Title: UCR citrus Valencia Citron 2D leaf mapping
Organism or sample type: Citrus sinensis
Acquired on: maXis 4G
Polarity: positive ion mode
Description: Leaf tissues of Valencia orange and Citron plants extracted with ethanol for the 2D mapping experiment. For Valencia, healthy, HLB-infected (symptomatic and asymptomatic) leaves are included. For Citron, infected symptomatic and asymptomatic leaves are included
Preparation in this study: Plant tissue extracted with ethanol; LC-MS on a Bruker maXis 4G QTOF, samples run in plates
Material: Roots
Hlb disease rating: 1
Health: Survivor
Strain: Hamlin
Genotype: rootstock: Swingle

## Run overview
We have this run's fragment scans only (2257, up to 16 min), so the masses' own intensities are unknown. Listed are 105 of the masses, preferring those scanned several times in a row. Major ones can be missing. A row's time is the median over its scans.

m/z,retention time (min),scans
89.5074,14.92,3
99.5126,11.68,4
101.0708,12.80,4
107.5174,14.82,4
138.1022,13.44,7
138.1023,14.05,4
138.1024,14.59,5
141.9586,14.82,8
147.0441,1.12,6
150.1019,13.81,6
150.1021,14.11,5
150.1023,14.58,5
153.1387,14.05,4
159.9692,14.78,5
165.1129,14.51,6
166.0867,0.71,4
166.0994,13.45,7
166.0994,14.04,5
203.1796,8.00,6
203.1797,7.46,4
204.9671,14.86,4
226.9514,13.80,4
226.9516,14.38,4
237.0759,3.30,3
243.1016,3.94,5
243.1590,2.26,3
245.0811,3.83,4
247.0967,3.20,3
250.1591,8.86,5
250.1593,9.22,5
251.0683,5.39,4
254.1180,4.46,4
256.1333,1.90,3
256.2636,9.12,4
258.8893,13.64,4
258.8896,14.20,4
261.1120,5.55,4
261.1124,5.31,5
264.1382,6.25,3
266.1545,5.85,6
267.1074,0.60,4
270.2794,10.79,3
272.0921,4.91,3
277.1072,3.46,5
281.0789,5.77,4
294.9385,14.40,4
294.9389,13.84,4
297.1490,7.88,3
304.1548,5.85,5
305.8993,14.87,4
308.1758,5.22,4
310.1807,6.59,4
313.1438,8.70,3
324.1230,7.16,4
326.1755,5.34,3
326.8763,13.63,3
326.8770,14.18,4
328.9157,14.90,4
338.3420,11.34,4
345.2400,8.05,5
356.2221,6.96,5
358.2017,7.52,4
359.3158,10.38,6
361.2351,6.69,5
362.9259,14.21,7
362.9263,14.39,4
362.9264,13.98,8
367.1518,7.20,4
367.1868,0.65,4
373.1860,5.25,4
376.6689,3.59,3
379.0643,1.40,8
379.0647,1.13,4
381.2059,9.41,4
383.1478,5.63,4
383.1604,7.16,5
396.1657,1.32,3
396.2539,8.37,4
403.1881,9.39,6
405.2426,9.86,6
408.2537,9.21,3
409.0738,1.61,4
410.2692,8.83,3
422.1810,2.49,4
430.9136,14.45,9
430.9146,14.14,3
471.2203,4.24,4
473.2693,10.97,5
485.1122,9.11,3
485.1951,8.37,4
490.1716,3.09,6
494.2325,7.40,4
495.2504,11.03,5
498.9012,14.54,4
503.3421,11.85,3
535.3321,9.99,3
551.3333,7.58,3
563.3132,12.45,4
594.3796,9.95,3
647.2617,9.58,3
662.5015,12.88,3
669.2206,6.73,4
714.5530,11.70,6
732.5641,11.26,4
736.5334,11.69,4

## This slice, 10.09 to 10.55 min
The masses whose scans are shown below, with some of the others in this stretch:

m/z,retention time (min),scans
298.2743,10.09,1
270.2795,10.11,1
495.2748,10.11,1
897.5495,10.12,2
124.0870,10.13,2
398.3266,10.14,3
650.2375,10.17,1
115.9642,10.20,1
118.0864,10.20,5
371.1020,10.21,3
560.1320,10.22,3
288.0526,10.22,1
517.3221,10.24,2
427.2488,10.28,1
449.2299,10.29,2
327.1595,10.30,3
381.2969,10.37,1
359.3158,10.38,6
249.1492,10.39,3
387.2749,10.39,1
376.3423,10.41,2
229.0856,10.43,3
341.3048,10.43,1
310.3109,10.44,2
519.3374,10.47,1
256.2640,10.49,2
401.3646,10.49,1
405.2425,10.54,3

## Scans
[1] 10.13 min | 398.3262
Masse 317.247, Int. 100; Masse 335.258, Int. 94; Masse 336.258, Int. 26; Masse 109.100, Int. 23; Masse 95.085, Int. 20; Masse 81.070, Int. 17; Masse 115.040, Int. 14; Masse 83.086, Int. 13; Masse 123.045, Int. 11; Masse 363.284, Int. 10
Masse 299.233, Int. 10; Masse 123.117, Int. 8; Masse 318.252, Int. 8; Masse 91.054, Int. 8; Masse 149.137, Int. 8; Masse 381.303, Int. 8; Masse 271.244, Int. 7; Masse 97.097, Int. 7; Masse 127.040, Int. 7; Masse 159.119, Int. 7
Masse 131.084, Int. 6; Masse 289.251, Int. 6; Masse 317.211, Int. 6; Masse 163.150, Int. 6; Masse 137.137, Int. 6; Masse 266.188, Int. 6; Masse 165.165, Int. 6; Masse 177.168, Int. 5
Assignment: Tentative composition C23H44NO4+.
Fragment ions: 81.070 = C6H9+ | 83.086 = C6H11+ | 91.054 = C7H7+ | 95.085 = C7H11+ | 109.100 = C8H13+ | 115.040 = C5H7O3+ | 123.045 = C7H7O2+ | 123.117 = C9H15+ | 127.040 = C6H7O3+ | 131.084 = C10H11+ | 165.165 = C12H21+ | 271.244 = C20H31+ | 289.251 = C20H33O+ | 317.247 = C21H33O2+ | 335.258 = C21H35O3+ | 381.303 = C23H41O4+

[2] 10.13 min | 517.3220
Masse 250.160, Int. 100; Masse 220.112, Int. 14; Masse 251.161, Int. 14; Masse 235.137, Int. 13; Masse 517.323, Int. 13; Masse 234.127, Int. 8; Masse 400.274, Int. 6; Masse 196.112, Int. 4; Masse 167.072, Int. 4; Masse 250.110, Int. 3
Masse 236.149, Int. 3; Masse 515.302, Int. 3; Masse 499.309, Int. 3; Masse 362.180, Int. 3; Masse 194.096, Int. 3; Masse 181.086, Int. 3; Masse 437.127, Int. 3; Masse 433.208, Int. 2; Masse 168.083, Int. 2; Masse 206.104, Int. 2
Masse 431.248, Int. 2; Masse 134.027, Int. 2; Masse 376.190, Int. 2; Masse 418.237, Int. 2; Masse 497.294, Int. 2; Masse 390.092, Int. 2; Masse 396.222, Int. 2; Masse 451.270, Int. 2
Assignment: C36H41N2O+; most likely C36H40N2O as [M+H]+. No structure assigned.
Fragment ions: 196.112 = C14H14N+ | 220.112 = C16H14N+ | 234.127 = C17H16N+ | 250.160 = C18H20N+ | 517.323 = C36H41N2O+ (precursor)

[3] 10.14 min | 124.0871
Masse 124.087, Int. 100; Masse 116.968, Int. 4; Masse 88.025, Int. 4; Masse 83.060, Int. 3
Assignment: Tentative composition C6H10N3+.

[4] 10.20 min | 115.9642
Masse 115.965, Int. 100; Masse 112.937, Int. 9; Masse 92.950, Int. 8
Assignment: Likely inorganic or metal-containing ion. A better scan would help confirm this.

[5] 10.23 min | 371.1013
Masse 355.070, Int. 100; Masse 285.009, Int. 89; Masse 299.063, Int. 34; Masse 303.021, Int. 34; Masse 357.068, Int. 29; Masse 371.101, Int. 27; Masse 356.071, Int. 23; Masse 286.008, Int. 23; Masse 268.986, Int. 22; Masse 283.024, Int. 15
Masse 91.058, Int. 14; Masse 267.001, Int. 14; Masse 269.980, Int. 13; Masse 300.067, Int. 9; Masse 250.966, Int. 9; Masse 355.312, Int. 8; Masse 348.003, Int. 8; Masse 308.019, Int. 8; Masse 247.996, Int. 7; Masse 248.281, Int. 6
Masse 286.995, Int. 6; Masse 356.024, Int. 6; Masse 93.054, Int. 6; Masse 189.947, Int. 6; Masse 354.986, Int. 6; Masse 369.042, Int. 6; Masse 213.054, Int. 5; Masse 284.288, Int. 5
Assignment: Likely siloxane background ion.

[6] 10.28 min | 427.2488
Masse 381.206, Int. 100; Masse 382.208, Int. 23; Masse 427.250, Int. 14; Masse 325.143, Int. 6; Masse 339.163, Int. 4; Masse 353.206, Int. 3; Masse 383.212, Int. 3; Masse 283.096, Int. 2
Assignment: C26H35O5+; most likely C26H34O5 as [M+H]+. No structure assigned. This ion alone may not settle the call.
Fragment ions: 325.143 = C20H21O4+ | 381.206 = C24H29O4+ | 427.250 = C26H35O5+ (precursor)

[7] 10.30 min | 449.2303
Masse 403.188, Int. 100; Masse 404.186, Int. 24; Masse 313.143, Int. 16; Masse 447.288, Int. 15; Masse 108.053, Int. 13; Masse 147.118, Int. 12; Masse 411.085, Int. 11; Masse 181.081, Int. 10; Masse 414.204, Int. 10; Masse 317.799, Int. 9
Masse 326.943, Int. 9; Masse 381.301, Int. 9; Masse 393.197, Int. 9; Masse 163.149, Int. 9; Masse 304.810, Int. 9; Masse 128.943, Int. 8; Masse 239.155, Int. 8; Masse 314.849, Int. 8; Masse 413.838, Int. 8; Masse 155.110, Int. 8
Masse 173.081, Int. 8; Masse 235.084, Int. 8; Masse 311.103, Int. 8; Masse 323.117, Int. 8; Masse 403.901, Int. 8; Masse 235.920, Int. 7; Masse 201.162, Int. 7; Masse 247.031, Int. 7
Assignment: Elutes with scan 6, and together they fit one molecule, C26H34O5, as [M+H]+ there and [M+Na]+ here. So this ion is probably C26H34NaO5+.
Fragment ions: 147.118 = C11H15+ | 163.149 = C12H19+ | 173.081 = C8H13O4+ | 403.188 = C24H28NaO4+

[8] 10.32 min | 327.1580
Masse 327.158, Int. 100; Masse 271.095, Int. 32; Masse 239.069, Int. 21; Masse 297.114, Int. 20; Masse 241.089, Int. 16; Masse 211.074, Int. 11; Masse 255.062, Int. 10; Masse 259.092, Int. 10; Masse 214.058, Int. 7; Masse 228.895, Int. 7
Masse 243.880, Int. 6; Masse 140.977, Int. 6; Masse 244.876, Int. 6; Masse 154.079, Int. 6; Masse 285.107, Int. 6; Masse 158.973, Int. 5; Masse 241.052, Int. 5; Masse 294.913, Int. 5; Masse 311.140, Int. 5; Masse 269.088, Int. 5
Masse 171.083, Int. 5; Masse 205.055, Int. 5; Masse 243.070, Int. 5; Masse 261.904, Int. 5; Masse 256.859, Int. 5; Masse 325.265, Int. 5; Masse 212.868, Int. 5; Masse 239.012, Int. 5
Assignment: C20H23O4+; most likely C20H22O4 as [M+H]+. No structure assigned.

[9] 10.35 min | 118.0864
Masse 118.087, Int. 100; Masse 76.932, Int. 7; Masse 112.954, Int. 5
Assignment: Tentative composition C5H12NO2+.

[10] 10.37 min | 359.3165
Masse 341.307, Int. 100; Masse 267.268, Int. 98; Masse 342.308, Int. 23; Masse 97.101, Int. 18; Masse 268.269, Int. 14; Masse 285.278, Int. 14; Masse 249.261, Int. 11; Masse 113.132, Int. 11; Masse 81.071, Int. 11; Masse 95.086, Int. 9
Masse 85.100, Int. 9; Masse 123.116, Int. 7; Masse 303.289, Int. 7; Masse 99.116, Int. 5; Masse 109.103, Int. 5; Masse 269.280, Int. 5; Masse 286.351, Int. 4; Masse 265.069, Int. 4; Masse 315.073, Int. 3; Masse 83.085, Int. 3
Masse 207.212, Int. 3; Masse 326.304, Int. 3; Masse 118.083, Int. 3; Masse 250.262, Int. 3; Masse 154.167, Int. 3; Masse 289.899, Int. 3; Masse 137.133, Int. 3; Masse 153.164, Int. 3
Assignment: Ion formula C21H43O4+; adduct and structure open.
Fragment ions: 81.071 = C6H9+ | 95.086 = C7H11+ | 97.101 = C7H13+ | 99.116 = C7H15+ | 113.132 = C8H17+ | 123.116 = C9H15+ | 267.268 = C18H35O+ | 285.278 = C18H37O2+ | 303.289 = C18H39O3+ | 341.307 = C21H41O3+

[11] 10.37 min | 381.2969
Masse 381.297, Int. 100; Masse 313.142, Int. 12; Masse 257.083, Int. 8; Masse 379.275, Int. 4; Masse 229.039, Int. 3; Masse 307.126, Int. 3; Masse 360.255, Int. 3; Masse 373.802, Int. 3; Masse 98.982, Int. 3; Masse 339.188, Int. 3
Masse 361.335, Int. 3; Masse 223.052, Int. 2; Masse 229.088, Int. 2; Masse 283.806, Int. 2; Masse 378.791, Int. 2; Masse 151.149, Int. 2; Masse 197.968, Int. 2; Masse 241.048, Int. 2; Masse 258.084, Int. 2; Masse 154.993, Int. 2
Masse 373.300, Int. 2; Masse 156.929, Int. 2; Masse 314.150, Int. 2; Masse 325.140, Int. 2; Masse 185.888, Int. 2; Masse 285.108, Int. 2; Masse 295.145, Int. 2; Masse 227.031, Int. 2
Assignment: Ion formula C21H42NaO4+; adduct and structure open. This ion alone may not settle the call.

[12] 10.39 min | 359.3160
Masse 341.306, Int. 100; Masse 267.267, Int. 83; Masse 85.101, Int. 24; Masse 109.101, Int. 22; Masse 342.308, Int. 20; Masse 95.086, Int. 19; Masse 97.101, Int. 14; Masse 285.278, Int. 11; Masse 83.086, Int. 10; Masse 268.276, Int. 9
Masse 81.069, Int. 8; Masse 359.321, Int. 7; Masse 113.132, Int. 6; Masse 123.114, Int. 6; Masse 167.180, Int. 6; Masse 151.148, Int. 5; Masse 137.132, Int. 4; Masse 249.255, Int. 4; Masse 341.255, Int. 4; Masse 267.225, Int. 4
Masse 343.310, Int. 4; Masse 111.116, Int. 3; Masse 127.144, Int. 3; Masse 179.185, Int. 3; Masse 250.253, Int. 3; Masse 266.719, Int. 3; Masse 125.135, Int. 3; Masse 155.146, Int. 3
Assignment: Ion formula C21H43O4+; adduct and structure open. Likely class: Glycerolipids.
Fragment ions: 81.069 = C6H9+ | 83.086 = C6H11+ | 85.101 = C6H13+ | 95.086 = C7H11+ | 97.101 = C7H13+ | 109.101 = C8H13+ | 113.132 = C8H17+ | 137.132 = C10H17+ | 151.148 = C11H19+ | 167.180 = C12H23+ | 267.267 = C18H35O+ | 285.278 = C18H37O2+ | 341.306 = C21H41O3+

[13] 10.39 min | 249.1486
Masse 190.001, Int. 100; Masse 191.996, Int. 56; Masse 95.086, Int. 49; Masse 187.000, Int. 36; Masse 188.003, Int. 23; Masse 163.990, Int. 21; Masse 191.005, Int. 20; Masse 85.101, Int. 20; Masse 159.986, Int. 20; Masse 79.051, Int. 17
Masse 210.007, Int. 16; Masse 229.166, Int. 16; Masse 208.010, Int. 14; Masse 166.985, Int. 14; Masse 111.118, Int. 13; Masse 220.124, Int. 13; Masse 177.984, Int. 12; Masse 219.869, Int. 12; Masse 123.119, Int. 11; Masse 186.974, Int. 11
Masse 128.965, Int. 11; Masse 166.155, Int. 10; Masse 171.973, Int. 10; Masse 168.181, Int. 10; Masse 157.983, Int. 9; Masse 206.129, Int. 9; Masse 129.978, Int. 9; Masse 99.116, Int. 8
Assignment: Tentative composition C15H21O3+. Much of the strong signal is not assigned to this ion.

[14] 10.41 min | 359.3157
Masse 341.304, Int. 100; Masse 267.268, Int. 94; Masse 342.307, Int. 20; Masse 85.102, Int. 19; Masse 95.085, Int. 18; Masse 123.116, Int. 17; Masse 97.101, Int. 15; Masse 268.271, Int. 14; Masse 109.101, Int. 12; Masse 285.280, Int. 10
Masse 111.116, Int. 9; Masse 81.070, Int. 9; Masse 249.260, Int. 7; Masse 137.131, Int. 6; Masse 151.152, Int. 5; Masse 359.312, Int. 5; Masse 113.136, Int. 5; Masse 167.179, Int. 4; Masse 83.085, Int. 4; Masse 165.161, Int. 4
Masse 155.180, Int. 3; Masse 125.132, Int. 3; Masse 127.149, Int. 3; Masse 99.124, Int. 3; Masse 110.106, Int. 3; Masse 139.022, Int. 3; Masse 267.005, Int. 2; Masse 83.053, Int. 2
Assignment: Level 3: C21H42O4 | [M+H]+ | MG 18:0 or isomer.
Fragment ions: 81.070 = C6H9+ | 83.085 = C6H11+ | 85.102 = C6H13+ | 95.085 = C7H11+ | 97.101 = C7H13+ | 109.101 = C8H13+ | 111.116 = C8H15+ | 123.116 = C9H15+ | 125.132 = C9H17+ | 249.260 = C18H33+ | 267.268 = C18H35O+ | 285.280 = C18H37O2+ | 341.304 = C21H41O3+ | 359.312 = C21H43O4+ (precursor)

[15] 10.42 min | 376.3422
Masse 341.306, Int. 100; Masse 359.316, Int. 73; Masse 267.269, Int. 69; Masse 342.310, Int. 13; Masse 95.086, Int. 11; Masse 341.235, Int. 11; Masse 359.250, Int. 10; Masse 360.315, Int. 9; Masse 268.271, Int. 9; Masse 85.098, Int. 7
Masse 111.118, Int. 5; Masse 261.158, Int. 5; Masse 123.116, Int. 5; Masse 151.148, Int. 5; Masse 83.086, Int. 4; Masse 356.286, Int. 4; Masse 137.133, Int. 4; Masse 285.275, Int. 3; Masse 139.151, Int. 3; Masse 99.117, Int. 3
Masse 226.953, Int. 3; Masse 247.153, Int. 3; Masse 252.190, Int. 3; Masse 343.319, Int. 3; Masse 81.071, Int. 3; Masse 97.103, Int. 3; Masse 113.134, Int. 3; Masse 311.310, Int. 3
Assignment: Comes out with scan 14, and together they fit one molecule, C21H42O4, as [M+H]+ there and [M+NH4]+ here. Likely the lipid MG 18:0 (C21H42O4, [M+NH4]+).
Fragment ions: 83.086 = C6H11+ | 95.086 = C7H11+ | 111.118 = C8H15+ | 123.116 = C9H15+ | 151.148 = C11H19+ | 267.269 = C18H35O+ | 341.306 = C21H41O3+ | 359.316 = C21H43O4+

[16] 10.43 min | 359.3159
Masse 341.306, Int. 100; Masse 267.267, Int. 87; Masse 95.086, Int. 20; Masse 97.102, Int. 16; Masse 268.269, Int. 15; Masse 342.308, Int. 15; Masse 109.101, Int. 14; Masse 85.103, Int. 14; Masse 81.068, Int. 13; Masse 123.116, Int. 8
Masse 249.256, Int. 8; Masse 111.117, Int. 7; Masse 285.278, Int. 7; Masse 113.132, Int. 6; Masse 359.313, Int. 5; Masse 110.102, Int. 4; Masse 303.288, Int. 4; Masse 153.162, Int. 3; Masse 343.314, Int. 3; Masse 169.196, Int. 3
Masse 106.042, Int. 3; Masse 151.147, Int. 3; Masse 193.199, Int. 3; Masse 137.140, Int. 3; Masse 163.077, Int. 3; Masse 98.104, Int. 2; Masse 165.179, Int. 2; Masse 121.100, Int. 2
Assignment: Comes out with scan 15, and the two masses fit one molecule, C21H42O4, as [M+NH4]+ there and [M+H]+ here. That would make the ion C21H43O4+.
Fragment ions: 85.103 = C6H13+ | 95.086 = C7H11+ | 97.102 = C7H13+ | 109.101 = C8H13+ | 111.117 = C8H15+ | 113.132 = C8H17+ | 123.116 = C9H15+ | 249.256 = C18H33+ | 267.267 = C18H35O+ | 285.278 = C18H37O2+ | 341.306 = C21H41O3+ | 359.313 = C21H43O4+ (precursor)

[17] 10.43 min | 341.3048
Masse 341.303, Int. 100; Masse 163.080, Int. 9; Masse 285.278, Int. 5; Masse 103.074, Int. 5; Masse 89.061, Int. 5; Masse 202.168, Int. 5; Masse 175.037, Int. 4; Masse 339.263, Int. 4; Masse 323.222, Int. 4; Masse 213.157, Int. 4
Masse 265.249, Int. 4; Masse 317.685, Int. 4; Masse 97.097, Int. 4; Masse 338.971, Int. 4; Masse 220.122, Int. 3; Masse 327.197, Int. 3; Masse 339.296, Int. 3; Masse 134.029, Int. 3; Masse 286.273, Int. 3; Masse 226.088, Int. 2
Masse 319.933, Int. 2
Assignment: Tentative composition C21H41O3+. A better scan would help confirm this.

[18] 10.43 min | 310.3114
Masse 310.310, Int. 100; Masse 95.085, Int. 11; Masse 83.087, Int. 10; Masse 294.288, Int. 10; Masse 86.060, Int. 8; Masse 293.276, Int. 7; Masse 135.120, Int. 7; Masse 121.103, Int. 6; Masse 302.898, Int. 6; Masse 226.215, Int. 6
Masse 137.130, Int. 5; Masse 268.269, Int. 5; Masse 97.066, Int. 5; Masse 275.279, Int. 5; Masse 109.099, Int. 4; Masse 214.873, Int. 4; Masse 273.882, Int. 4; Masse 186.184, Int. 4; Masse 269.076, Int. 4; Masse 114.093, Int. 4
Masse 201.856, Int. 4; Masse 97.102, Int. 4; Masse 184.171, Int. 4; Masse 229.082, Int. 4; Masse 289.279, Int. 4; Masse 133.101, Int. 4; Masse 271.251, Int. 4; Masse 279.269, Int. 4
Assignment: Ion formula C20H40NO+; adduct and structure open. A better scan would help confirm this.

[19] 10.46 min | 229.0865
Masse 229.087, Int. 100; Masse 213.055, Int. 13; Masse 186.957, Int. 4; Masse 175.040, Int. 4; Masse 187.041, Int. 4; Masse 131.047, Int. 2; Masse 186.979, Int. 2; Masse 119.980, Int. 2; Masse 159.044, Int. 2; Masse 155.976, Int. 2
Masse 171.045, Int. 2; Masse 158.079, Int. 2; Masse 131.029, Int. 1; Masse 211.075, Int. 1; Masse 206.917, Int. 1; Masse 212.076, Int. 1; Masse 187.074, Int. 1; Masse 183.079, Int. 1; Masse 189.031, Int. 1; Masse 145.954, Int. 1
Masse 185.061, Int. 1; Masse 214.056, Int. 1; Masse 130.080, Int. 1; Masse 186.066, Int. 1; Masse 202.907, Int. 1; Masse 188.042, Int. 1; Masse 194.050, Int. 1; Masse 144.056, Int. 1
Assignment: Ion formula C14H13O3+; adduct and structure open.
Ranked candidates: 0.16 Seselin, CC1(C)C=Cc2c(ccc3ccc(=O)oc23)O1 as [M+H]+ | 0.13 Marmesin, CC(C)(O)C1Cc2cc3ccc(=O)oc3cc2O1 as [M+H-H2O]+ | 0.71 other
Fragment ions: 159.044 = C10H7O2+ | 171.045 = C11H7O2+ | 175.040 = C10H7O3+ | 185.061 = C12H9O2+ | 187.074 = C12H11O2+ | 211.075 = C14H11O2+ | 213.055 = C13H9O3+ | 229.087 = C14H13O3+ (precursor)

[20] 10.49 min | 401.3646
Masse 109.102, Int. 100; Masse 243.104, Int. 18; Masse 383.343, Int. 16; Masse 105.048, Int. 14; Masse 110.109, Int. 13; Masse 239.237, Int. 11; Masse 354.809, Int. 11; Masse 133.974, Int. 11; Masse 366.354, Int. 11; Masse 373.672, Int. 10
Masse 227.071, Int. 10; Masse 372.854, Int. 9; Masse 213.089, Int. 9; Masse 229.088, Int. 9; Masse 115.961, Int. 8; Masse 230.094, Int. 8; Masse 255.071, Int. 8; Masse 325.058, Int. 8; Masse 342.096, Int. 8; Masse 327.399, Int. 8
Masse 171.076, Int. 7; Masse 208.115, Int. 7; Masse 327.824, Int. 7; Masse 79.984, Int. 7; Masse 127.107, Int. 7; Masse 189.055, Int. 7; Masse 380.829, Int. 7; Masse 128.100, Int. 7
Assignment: Tentative composition C24H49O4+. A better scan would help confirm this.
Fragment ions: 109.102 = C8H13+ | 239.237 = C16H31O+

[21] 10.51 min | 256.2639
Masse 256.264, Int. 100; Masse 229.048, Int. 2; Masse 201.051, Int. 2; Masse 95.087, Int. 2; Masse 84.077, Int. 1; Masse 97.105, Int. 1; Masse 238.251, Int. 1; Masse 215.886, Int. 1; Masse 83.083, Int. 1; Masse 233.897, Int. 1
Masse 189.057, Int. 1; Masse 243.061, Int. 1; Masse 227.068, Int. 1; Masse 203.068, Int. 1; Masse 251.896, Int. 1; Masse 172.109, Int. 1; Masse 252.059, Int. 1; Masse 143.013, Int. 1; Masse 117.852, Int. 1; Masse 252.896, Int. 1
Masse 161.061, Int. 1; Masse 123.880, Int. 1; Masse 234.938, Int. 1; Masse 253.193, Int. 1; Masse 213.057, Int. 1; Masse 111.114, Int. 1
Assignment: Tentative composition C16H34NO+. A better scan would help confirm this.

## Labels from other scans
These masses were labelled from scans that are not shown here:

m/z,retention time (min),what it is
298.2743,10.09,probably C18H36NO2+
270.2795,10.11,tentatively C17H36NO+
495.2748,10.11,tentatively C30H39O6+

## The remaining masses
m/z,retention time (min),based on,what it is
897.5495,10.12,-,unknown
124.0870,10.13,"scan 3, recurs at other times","tentatively C6H10N3+ (perhaps background, or a peak's tail)"
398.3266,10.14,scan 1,tentatively C23H44NO4+
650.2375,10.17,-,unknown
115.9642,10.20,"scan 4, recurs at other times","probably an inorganic or metal-containing ion (perhaps background, or a peak's tail)"
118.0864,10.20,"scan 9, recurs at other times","tentatively C5H12NO2+ (perhaps background, or a peak's tail)"
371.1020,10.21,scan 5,probably a siloxane background ion
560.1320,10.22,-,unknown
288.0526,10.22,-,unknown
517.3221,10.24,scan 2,probably C36H40N2O [M+H]+
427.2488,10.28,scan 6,probably C26H34O5 [M+H]+
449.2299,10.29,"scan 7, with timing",probably [M+Na]+ of the molecule that gives 427.2488 (C26H34O5)
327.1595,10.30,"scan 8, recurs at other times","probably C20H22O4 [M+H]+ (perhaps background, or a peak's tail)"
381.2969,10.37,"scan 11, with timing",probably [M+Na]+ of the molecule that gives 376.3423 (likely MG 18:0)
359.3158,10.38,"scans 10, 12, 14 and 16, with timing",probably [M+H]+ of the molecule that gives 376.3423 (likely MG 18:0)
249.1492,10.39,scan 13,tentatively C15H21O3+ (the spectrum may be mixed)
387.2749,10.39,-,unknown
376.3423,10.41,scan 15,"likely MG 18:0, C21H42O4 [M+NH4]+"
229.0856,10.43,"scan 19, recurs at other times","C14H13O3+ (perhaps background, or a peak's tail)"
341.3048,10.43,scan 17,tentatively C21H41O3+
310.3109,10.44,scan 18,probably C20H40NO+
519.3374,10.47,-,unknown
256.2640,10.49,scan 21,tentatively C16H34NO+
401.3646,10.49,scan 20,tentatively C24H49O4+
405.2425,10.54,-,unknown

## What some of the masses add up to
- At 10.28 min, 2 masses probably come from one molecule, C26H34O5: 427.2488 [M+H]+ and 449.2299 [M+Na]+.
- At 10.41 min, 3 masses probably come from one molecule, likely MG 18:0 (C21H42O4): 376.3423 [M+NH4]+, 359.3158 [M+H]+ and 381.2969 [M+Na]+.